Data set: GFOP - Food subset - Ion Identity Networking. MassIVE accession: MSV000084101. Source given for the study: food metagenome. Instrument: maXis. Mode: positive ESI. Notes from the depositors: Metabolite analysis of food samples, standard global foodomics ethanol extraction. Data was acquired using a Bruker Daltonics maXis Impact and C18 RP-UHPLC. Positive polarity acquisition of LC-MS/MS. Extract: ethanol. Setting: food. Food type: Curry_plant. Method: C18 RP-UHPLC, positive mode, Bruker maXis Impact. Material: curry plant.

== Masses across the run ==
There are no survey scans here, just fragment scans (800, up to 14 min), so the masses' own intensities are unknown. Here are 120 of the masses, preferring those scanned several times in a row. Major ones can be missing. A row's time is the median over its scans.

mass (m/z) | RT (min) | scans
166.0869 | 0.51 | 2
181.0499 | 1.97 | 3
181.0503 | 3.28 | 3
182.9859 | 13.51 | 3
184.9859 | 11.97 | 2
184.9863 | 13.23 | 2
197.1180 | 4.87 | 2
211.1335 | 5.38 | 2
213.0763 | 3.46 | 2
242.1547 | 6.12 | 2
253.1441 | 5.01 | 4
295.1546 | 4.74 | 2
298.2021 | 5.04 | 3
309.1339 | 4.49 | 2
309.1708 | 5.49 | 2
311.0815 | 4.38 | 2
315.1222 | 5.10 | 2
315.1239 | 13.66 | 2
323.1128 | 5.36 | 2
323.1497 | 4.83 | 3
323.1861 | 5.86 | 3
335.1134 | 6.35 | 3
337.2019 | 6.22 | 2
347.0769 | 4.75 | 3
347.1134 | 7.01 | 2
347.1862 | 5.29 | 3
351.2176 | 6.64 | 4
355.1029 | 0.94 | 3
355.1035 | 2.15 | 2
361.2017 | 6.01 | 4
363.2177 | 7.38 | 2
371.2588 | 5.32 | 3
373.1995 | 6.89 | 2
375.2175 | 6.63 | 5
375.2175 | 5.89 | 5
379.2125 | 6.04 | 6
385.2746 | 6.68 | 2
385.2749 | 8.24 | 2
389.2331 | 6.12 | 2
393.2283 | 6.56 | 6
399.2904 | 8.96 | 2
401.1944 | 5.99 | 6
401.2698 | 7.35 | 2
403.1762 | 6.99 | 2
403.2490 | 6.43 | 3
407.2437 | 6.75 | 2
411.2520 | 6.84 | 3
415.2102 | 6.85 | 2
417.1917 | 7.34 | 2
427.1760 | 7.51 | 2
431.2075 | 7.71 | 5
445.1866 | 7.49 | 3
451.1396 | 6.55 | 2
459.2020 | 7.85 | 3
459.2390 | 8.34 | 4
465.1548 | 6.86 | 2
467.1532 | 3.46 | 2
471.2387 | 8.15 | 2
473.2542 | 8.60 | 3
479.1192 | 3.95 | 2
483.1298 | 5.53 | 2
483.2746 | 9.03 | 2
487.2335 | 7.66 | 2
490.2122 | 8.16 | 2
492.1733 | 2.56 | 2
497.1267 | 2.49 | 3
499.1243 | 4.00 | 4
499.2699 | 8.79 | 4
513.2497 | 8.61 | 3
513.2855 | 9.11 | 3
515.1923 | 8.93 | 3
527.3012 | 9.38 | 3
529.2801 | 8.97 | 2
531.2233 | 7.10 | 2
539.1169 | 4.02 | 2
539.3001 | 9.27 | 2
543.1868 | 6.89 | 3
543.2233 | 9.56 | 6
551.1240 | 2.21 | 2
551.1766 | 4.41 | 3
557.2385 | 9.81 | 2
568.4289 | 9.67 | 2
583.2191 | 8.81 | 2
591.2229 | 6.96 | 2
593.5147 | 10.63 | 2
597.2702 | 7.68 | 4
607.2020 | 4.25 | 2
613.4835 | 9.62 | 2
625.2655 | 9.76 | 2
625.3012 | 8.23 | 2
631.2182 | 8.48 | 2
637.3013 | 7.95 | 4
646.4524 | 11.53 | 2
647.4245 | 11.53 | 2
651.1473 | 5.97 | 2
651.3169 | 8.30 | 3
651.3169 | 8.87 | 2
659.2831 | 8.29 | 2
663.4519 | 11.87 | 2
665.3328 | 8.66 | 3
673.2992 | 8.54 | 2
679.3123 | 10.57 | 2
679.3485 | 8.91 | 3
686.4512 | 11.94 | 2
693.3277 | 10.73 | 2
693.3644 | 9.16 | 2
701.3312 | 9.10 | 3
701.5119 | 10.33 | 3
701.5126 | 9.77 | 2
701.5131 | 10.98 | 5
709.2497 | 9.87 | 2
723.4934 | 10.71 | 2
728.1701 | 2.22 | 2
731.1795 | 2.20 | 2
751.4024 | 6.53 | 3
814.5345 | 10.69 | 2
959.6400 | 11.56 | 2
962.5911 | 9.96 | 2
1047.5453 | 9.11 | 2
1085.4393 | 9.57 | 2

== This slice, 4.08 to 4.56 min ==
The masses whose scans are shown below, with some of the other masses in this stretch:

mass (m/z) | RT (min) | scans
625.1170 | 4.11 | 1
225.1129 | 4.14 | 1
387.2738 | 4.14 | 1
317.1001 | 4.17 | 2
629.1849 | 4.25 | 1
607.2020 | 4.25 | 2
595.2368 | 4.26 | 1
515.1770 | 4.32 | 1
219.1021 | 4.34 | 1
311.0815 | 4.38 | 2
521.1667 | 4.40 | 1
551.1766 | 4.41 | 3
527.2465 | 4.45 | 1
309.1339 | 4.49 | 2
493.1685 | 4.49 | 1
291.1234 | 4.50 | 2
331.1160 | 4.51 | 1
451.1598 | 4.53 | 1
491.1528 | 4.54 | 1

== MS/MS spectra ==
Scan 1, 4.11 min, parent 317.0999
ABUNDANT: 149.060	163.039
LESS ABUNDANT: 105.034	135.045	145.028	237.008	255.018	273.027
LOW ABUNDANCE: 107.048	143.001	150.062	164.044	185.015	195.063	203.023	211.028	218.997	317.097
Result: Tentative composition C15H18NaO6+.
Peak formulas, by exact mass: m/z 317.097 precursor | m/z 195.063 C8H12NaO4+ (loss of C7H6O2) | m/z 163.039 C9H7O3+ (loss of C6H11NaO3) | m/z 149.060 C9H9O2+ (loss of C6H9NaO4) | m/z 135.045 C8H7O2+ (loss of C7H11NaO4) | m/z 107.048 C5H8NaO+ | m/z 105.034 C7H5O+

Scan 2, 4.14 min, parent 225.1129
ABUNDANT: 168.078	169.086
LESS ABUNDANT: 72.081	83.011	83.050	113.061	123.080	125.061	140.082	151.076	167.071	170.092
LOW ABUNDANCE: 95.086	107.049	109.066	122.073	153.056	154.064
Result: Ion C12H17O4+, likely [M+H]+ of C12H16O4; structure open.
Peak formulas, by exact mass: m/z 169.086 C9H13O3+ (loss of C3H4O) | m/z 168.078 C9H12O3+• | m/z 153.056 C8H9O3+ (loss of C4H8O) | m/z 151.076 C9H11O2+ (loss of C3H6O2) | m/z 125.061 C7H9O2+ (loss of C5H8O2) | m/z 123.080 C8H11O+ (loss of C4H6O3) | m/z 113.061 C6H9O2+ (loss of C6H8O2) | m/z 109.066 C7H9O+ (loss of C5H8O3) | m/z 107.049 C7H7O+ (loss of C5H10O3) | m/z 95.086 C7H11+ (loss of C5H6O4) | m/z 83.050 C5H7O+ (loss of C7H10O3)
Structure candidates for C12H16O4 [M+H]+, most likely first: CCC(=O)C(C)c1oc(=O)c(C)c(O)c1C (in silico) 0.20 | CCC(=O)C(C)c1cc(OC)c(C)c(=O)o1 (in silico) 0.03 | other 0.77

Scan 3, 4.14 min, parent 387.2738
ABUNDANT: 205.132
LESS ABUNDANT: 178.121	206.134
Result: Ion formula C20H36N4NaO2+; adduct and structure open.
Peak formulas, by exact mass: m/z 205.132 C10H18N2NaO+ (loss of C10H18N2O) | m/z 178.121 C9H17NNaO+

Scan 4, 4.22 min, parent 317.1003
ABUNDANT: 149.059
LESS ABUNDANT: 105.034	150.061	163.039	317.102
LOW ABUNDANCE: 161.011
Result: Tentative composition C15H18NaO6+.
Peak formulas, by exact mass: m/z 317.102 precursor | m/z 163.039 C9H7O3+ (loss of C6H11NaO3) | m/z 149.059 C9H9O2+ (loss of C6H9NaO4) | m/z 105.034 C7H5O+

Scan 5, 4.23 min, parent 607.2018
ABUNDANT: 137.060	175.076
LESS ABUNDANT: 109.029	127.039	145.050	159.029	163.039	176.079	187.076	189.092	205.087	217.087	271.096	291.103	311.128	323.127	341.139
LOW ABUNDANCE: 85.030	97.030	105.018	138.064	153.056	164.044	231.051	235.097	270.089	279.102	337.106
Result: Ion C29H35O14+, likely [M+H]+ of C29H34O14; structure open. Class: Lignan glycosides.
Peak formulas, by exact mass: m/z 341.139 C20H21O5+ | m/z 337.106 C20H17O5+ | m/z 323.127 C20H19O4+ | m/z 311.128 C19H19O4+ | m/z 291.103 C19H15O3+ | m/z 279.102 C18H15O3+ | m/z 271.096 C16H15O4+ | m/z 235.097 C13H15O4+ | m/z 231.051 C9H11O7+ | m/z 217.087 C13H13O3+ | m/z 205.087 C12H13O3+ | m/z 189.092 C12H13O2+ | m/z 187.076 C12H11O2+ | m/z 175.076 C11H11O2+ | m/z 163.039 C9H7O3+ | m/z 159.029 C6H7O5+ | m/z 153.056 C8H9O3+ | m/z 145.050 C6H9O4+ | m/z 137.060 C8H9O2+ | m/z 127.039 C6H7O3+ | m/z 109.029 C6H5O2+ | m/z 105.018 C3H5O4+ | m/z 97.030 C5H5O2+
Structure candidates for C29H34O14 [M+H]+, most likely first: COc1cc(C2OCC3C(c4ccc(OC5OC(COC(=O)CC(=O)O)C(O)C(O)C5O)c(OC)c4)OCC23)ccc1O (in silico) 0.15 | other 0.85

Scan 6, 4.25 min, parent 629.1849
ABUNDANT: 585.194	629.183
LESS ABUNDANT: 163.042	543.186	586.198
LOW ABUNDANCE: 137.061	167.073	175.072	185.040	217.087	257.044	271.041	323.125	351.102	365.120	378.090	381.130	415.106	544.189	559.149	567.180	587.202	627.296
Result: Elutes with scan 5, and the two masses fit one molecule, C29H34O14, as [M+H]+ there and [M+Na]+ here. So this ion is probably C29H34NaO14+.
Peak formulas, by exact mass: m/z 629.183 precursor | m/z 585.194 C28H34NaO12+ (loss of CO2) | m/z 559.149 C27H27O13+ | m/z 543.186 C26H32NaO11+ (loss of C3H2O3) | m/z 381.130 C20H22NaO6+ | m/z 365.120 C16H22NaO8+ | m/z 323.125 C18H20NaO4+ | m/z 217.087 C13H13O3+ | m/z 137.061 C8H9O2+

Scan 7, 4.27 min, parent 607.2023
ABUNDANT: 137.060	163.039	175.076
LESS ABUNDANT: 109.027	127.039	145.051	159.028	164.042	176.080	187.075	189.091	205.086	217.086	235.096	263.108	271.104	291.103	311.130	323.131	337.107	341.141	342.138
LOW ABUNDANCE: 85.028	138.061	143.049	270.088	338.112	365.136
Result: Ion C29H35O14+, likely [M+H]+ of C29H34O14; structure open.
Peak formulas, by exact mass: m/z 341.141 C20H21O5+ | m/z 337.107 C20H17O5+ | m/z 311.130 C19H19O4+ | m/z 291.103 C19H15O3+ | m/z 271.104 C9H19O9+ | m/z 263.108 C18H15O2+ | m/z 235.096 C13H15O4+ | m/z 217.086 C13H13O3+ | m/z 205.086 C12H13O3+ | m/z 189.091 C12H13O2+ | m/z 187.075 C12H11O2+ | m/z 175.076 C11H11O2+ | m/z 163.039 C9H7O3+ | m/z 143.049 C10H7O+ | m/z 137.060 C8H9O2+ | m/z 127.039 C6H7O3+ | m/z 85.028 C4H5O2+
Structure candidates for C29H34O14 [M+H]+, most likely first: COc1cc(C2OCC3C(c4ccc(OC5OC(COC(=O)CC(=O)O)C(O)C(O)C5O)c(OC)c4)OCC23)ccc1O (in silico) 0.15 | other 0.85

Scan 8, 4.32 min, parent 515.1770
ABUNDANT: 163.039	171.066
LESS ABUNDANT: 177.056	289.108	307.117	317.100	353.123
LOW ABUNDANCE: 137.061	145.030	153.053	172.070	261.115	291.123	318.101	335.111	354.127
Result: Tentative composition C23H31O13+.
Peak formulas, by exact mass: m/z 353.123 C17H21O8+ (loss of C6H10O5) | m/z 335.111 C17H19O7+ (loss of C6H12O6) | m/z 307.117 C16H19O6+ | m/z 291.123 C16H19O5+ | m/z 289.108 C16H17O5+ | m/z 177.056 C10H9O3+ | m/z 171.066 C8H11O4+ | m/z 163.039 C9H7O3+ | m/z 145.030 C9H5O2+

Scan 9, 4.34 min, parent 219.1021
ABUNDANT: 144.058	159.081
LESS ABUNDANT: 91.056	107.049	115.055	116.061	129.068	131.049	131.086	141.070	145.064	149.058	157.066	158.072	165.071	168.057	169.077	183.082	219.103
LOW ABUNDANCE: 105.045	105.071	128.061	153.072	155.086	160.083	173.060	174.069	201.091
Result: Ion formula C13H15O3+; adduct and structure open.
Peak formulas, by exact mass: m/z 219.103 precursor | m/z 201.091 C13H13O2+ (loss of H2O) | m/z 173.060 C11H9O2+ (loss of C2H6O) | m/z 168.057 C12H8O+• | m/z 165.071 C13H9+ (loss of 3 H2O) | m/z 159.081 C11H11O+ (loss of C2H4O2) | m/z 158.072 C11H10O+• | m/z 157.066 C11H9O+ (loss of C2H6O2) | m/z 155.086 C12H11+ (loss of CH2O2 + H2O) | m/z 144.058 C10H8O+• | m/z 141.070 C11H9+ (loss of C2H6O3) | m/z 131.086 C10H11+ (loss of C3H4O3) | m/z 131.049 C9H7O+ (loss of C4H8O2) | m/z 115.055 C9H7+ (loss of C4H8O3) | m/z 107.049 C7H7O+ (loss of C6H8O2) | m/z 105.071 C8H9+ (loss of C5H6O3)

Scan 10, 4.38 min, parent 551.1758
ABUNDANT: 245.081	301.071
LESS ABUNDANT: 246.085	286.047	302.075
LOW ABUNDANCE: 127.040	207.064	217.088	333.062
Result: Ion C26H31O13+, likely [M+H]+ of C26H30O13; structure open.
Peak formulas, by exact mass: m/z 333.062 C16H13O8+ | m/z 301.071 C16H13O6+ | m/z 286.047 C15H10O6+• | m/z 245.081 C14H13O4+ | m/z 207.064 C11H11O4+ | m/z 127.040 C6H7O3+

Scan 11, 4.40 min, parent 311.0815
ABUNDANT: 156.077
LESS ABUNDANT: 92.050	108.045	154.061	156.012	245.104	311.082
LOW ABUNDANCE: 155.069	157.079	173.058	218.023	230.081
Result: [M+H]+ of C12H14N4O4S, probably Sulfadimethoxine, COc1cc(NS(=O)(=O)c2ccc(N)cc2)nc(OC)n1.
Peak formulas, by exact mass: m/z 311.082 precursor | m/z 245.104 C12H13N4O2+ (loss of H2O2S) | m/z 218.023 C6H8N3O4S+ (piece *S(=O)(=O)Nc1cc(OC)nc(OC)n1) | m/z 156.077 C6H10N3O2+ (piece *Nc1cc(OC)nc(OC)n1) | m/z 156.012 C6H6NO2S+ (piece *S(=O)(=O)c1ccc(N)cc1) | m/z 154.061 C6H8N3O2+ (piece *Nc1cc(OC)nc(OC)n1) | m/z 108.045 C6H6NO+ | m/z 92.050 C6H6N+ (piece *c1ccc(N)cc1)
Structure candidates for C12H14N4O4S [M+H]+, most likely first: Sulfadimethoxine, COc1cc(NS(=O)(=O)c2ccc(N)cc2)nc(OC)n1 0.79 | sulphamoprine, COc1cc(OC)nc(NS(=O)(=O)c2ccc(N)cc2)n1 0.09 | Sulfadoxine, COc1ncnc(NS(=O)(=O)c2ccc(N)cc2)c1OC 0.05 | other 0.07

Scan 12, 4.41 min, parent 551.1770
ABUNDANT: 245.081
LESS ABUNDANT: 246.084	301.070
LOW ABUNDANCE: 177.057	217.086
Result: Ion C26H31O13+, likely [M+H]+ of C26H30O13; structure open.
Peak formulas, by exact mass: m/z 301.070 C16H13O6+ | m/z 245.081 C14H13O4+ | m/z 217.086 C13H13O3+

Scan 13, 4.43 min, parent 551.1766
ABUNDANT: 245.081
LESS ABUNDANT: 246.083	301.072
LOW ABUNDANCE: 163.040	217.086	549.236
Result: Ion C26H31O13+, likely [M+H]+ of C26H30O13; structure open.
Peak formulas, by exact mass: m/z 301.072 C16H13O6+ | m/z 245.081 C14H13O4+ | m/z 217.086 C13H13O3+ | m/z 163.040 C9H7O3+

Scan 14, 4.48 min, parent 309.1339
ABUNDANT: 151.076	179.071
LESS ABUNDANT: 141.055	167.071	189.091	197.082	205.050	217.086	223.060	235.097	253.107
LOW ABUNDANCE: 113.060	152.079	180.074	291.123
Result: Ion C16H21O6+, likely [M+H]+ of C16H20O6; structure open.
Peak formulas, by exact mass: m/z 291.123 C16H19O5+ (loss of H2O) | m/z 253.107 C13H17O5+ (loss of C3H4O) | m/z 235.097 C13H15O4+ (loss of C3H6O2) | m/z 223.060 C11H11O5+ (loss of C5H10O) | m/z 217.086 C13H13O3+ (loss of C3H8O3) | m/z 205.050 C11H9O4+ (loss of C5H12O2) | m/z 197.082 C10H13O4+ (loss of C6H8O2) | m/z 189.091 C12H13O2+ (loss of C4H8O4) | m/z 179.071 C10H11O3+ (loss of C6H10O3) | m/z 151.076 C9H11O2+ (loss of C7H10O4) | m/z 141.055 C7H9O3+ (loss of C9H12O3) | m/z 113.060 C6H9O2+ (loss of C10H12O4)

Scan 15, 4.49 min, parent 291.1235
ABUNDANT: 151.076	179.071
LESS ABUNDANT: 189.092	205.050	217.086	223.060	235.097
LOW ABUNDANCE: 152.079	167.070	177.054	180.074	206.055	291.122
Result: Elutes with scan 14, and the two masses fit one molecule, C16H20O6, as [M+H]+ there and [M+H-H2O]+ here. So this ion is probably C16H19O5+.
Peak formulas, by exact mass: m/z 291.122 precursor | m/z 235.097 C13H15O4+ (loss of C3H4O) | m/z 223.060 C11H11O5+ (loss of C5H8) | m/z 217.086 C13H13O3+ (loss of C3H6O2) | m/z 205.050 C11H9O4+ (loss of C5H10O) | m/z 189.092 C12H13O2+ (loss of C4H6O3) | m/z 179.071 C10H11O3+ (loss of C6H8O2) | m/z 177.054 C10H9O3+ (loss of C6H10O2) | m/z 151.076 C9H11O2+ (loss of C7H8O3)

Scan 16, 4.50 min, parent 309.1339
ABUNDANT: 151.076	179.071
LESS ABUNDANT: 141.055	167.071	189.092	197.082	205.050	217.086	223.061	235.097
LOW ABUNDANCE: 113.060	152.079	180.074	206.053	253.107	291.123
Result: Ion C16H21O6+, likely [M+H]+ of C16H20O6; structure open.
Peak formulas, by exact mass: m/z 291.123 C16H19O5+ (loss of H2O) | m/z 253.107 C13H17O5+ (loss of C3H4O) | m/z 235.097 C13H15O4+ (loss of C3H6O2) | m/z 223.061 C11H11O5+ (loss of C5H10O) | m/z 217.086 C13H13O3+ (loss of C3H8O3) | m/z 205.050 C11H9O4+ (loss of C5H12O2) | m/z 197.082 C10H13O4+ (loss of C6H8O2) | m/z 189.092 C12H13O2+ (loss of C4H8O4) | m/z 179.071 C10H11O3+ (loss of C6H10O3) | m/z 151.076 C9H11O2+ (loss of C7H10O4) | m/z 141.055 C7H9O3+ (loss of C9H12O3) | m/z 113.060 C6H9O2+ (loss of C10H12O4)

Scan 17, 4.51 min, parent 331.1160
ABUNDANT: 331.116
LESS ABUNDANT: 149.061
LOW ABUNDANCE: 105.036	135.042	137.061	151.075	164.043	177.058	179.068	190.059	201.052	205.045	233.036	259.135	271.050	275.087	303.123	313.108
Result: Comes out with scan 14, and together they fit one molecule, C16H20O6, as [M+H]+ there and [M+Na]+ here. That would make the ion C16H20NaO6+.
Peak formulas, by exact mass: m/z 331.116 precursor | m/z 201.052 C10H10NaO3+ (loss of C6H10O3) | m/z 190.059 C9H11NaO3+• | m/z 179.068 C8H12NaO3+ (loss of C8H8O3) | m/z 151.075 C9H11O2+ (loss of C7H9NaO4) | m/z 149.061 C9H9O2+ (loss of C7H11NaO4) | m/z 137.061 C8H9O2+ (loss of C8H11NaO4) | m/z 135.042 C6H8NaO2+ (loss of C10H12O4)

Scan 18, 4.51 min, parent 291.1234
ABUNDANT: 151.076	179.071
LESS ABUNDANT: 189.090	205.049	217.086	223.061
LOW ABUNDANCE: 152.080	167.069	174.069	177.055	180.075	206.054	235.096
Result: Appears at about the same time as scan 14, and the two masses fit one molecule, C16H20O6, as [M+H]+ there and [M+H-H2O]+ here. That would make the ion C16H19O5+.
Peak formulas, by exact mass: m/z 235.096 C13H15O4+ (loss of C3H4O) | m/z 223.061 C11H11O5+ (loss of C5H8) | m/z 217.086 C13H13O3+ (loss of C3H6O2) | m/z 205.049 C11H9O4+ (loss of C5H10O) | m/z 179.071 C10H11O3+ (loss of C6H8O2) | m/z 177.055 C10H9O3+ (loss of C6H10O2) | m/z 151.076 C9H11O2+ (loss of C7H8O3)

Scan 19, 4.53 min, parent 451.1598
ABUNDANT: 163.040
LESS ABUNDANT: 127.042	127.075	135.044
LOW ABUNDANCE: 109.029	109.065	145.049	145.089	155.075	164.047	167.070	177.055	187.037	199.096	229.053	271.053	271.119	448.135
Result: Tentative composition C22H27O10+.
Peak formulas, by exact mass: m/z 271.119 C13H19O6+ (loss of C9H8O4) | m/z 199.096 C10H15O4+ | m/z 177.055 C10H9O3+ | m/z 163.040 C9H7O3+ | m/z 145.049 C6H9O4+ | m/z 135.044 C8H7O2+ | m/z 127.075 C7H11O2+ | m/z 109.065 C7H9O+ | m/z 109.029 C6H5O2+

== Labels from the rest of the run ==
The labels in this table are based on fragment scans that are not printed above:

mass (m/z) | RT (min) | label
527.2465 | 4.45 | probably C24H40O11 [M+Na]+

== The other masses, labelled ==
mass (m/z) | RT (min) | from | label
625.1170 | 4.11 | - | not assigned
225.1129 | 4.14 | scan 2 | probably C12H16O4 [M+H]+
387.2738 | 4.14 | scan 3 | C20H36N4NaO2+
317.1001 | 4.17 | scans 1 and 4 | tentatively C15H18NaO6+
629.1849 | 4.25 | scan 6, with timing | probably [M+Na]+ of the molecule that gives 607.2020 (C29H34O14)
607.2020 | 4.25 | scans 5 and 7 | probably C29H34O14 [M+H]+
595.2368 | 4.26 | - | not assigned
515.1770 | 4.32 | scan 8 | tentatively C23H31O13+
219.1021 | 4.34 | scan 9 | C13H15O3+
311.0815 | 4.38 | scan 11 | likely Sulfadimethoxine, C12H14N4O4S [M+H]+, often an added standard
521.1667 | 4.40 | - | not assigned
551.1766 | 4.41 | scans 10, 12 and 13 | probably C26H30O13 [M+H]+
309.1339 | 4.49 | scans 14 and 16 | probably C16H20O6 [M+H]+
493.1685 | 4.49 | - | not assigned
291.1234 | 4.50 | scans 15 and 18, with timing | probably [M+H-H2O]+ of the molecule that gives 309.1339 (C16H20O6)
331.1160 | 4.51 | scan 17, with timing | probably [M+Na]+ of the molecule that gives 309.1339 (C16H20O6)
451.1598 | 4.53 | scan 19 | tentatively C22H27O10+
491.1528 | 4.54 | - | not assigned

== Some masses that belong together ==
- At 4.25 min, 2 masses probably come from one molecule, C29H34O14: 607.2020 [M+H]+ and 629.1849 [M+Na]+.
- At 4.49 min, 3 masses probably come from one molecule, C16H20O6: 309.1339 [M+H]+, 331.1160 [M+Na]+ and 291.1234 [M+H-H2O]+.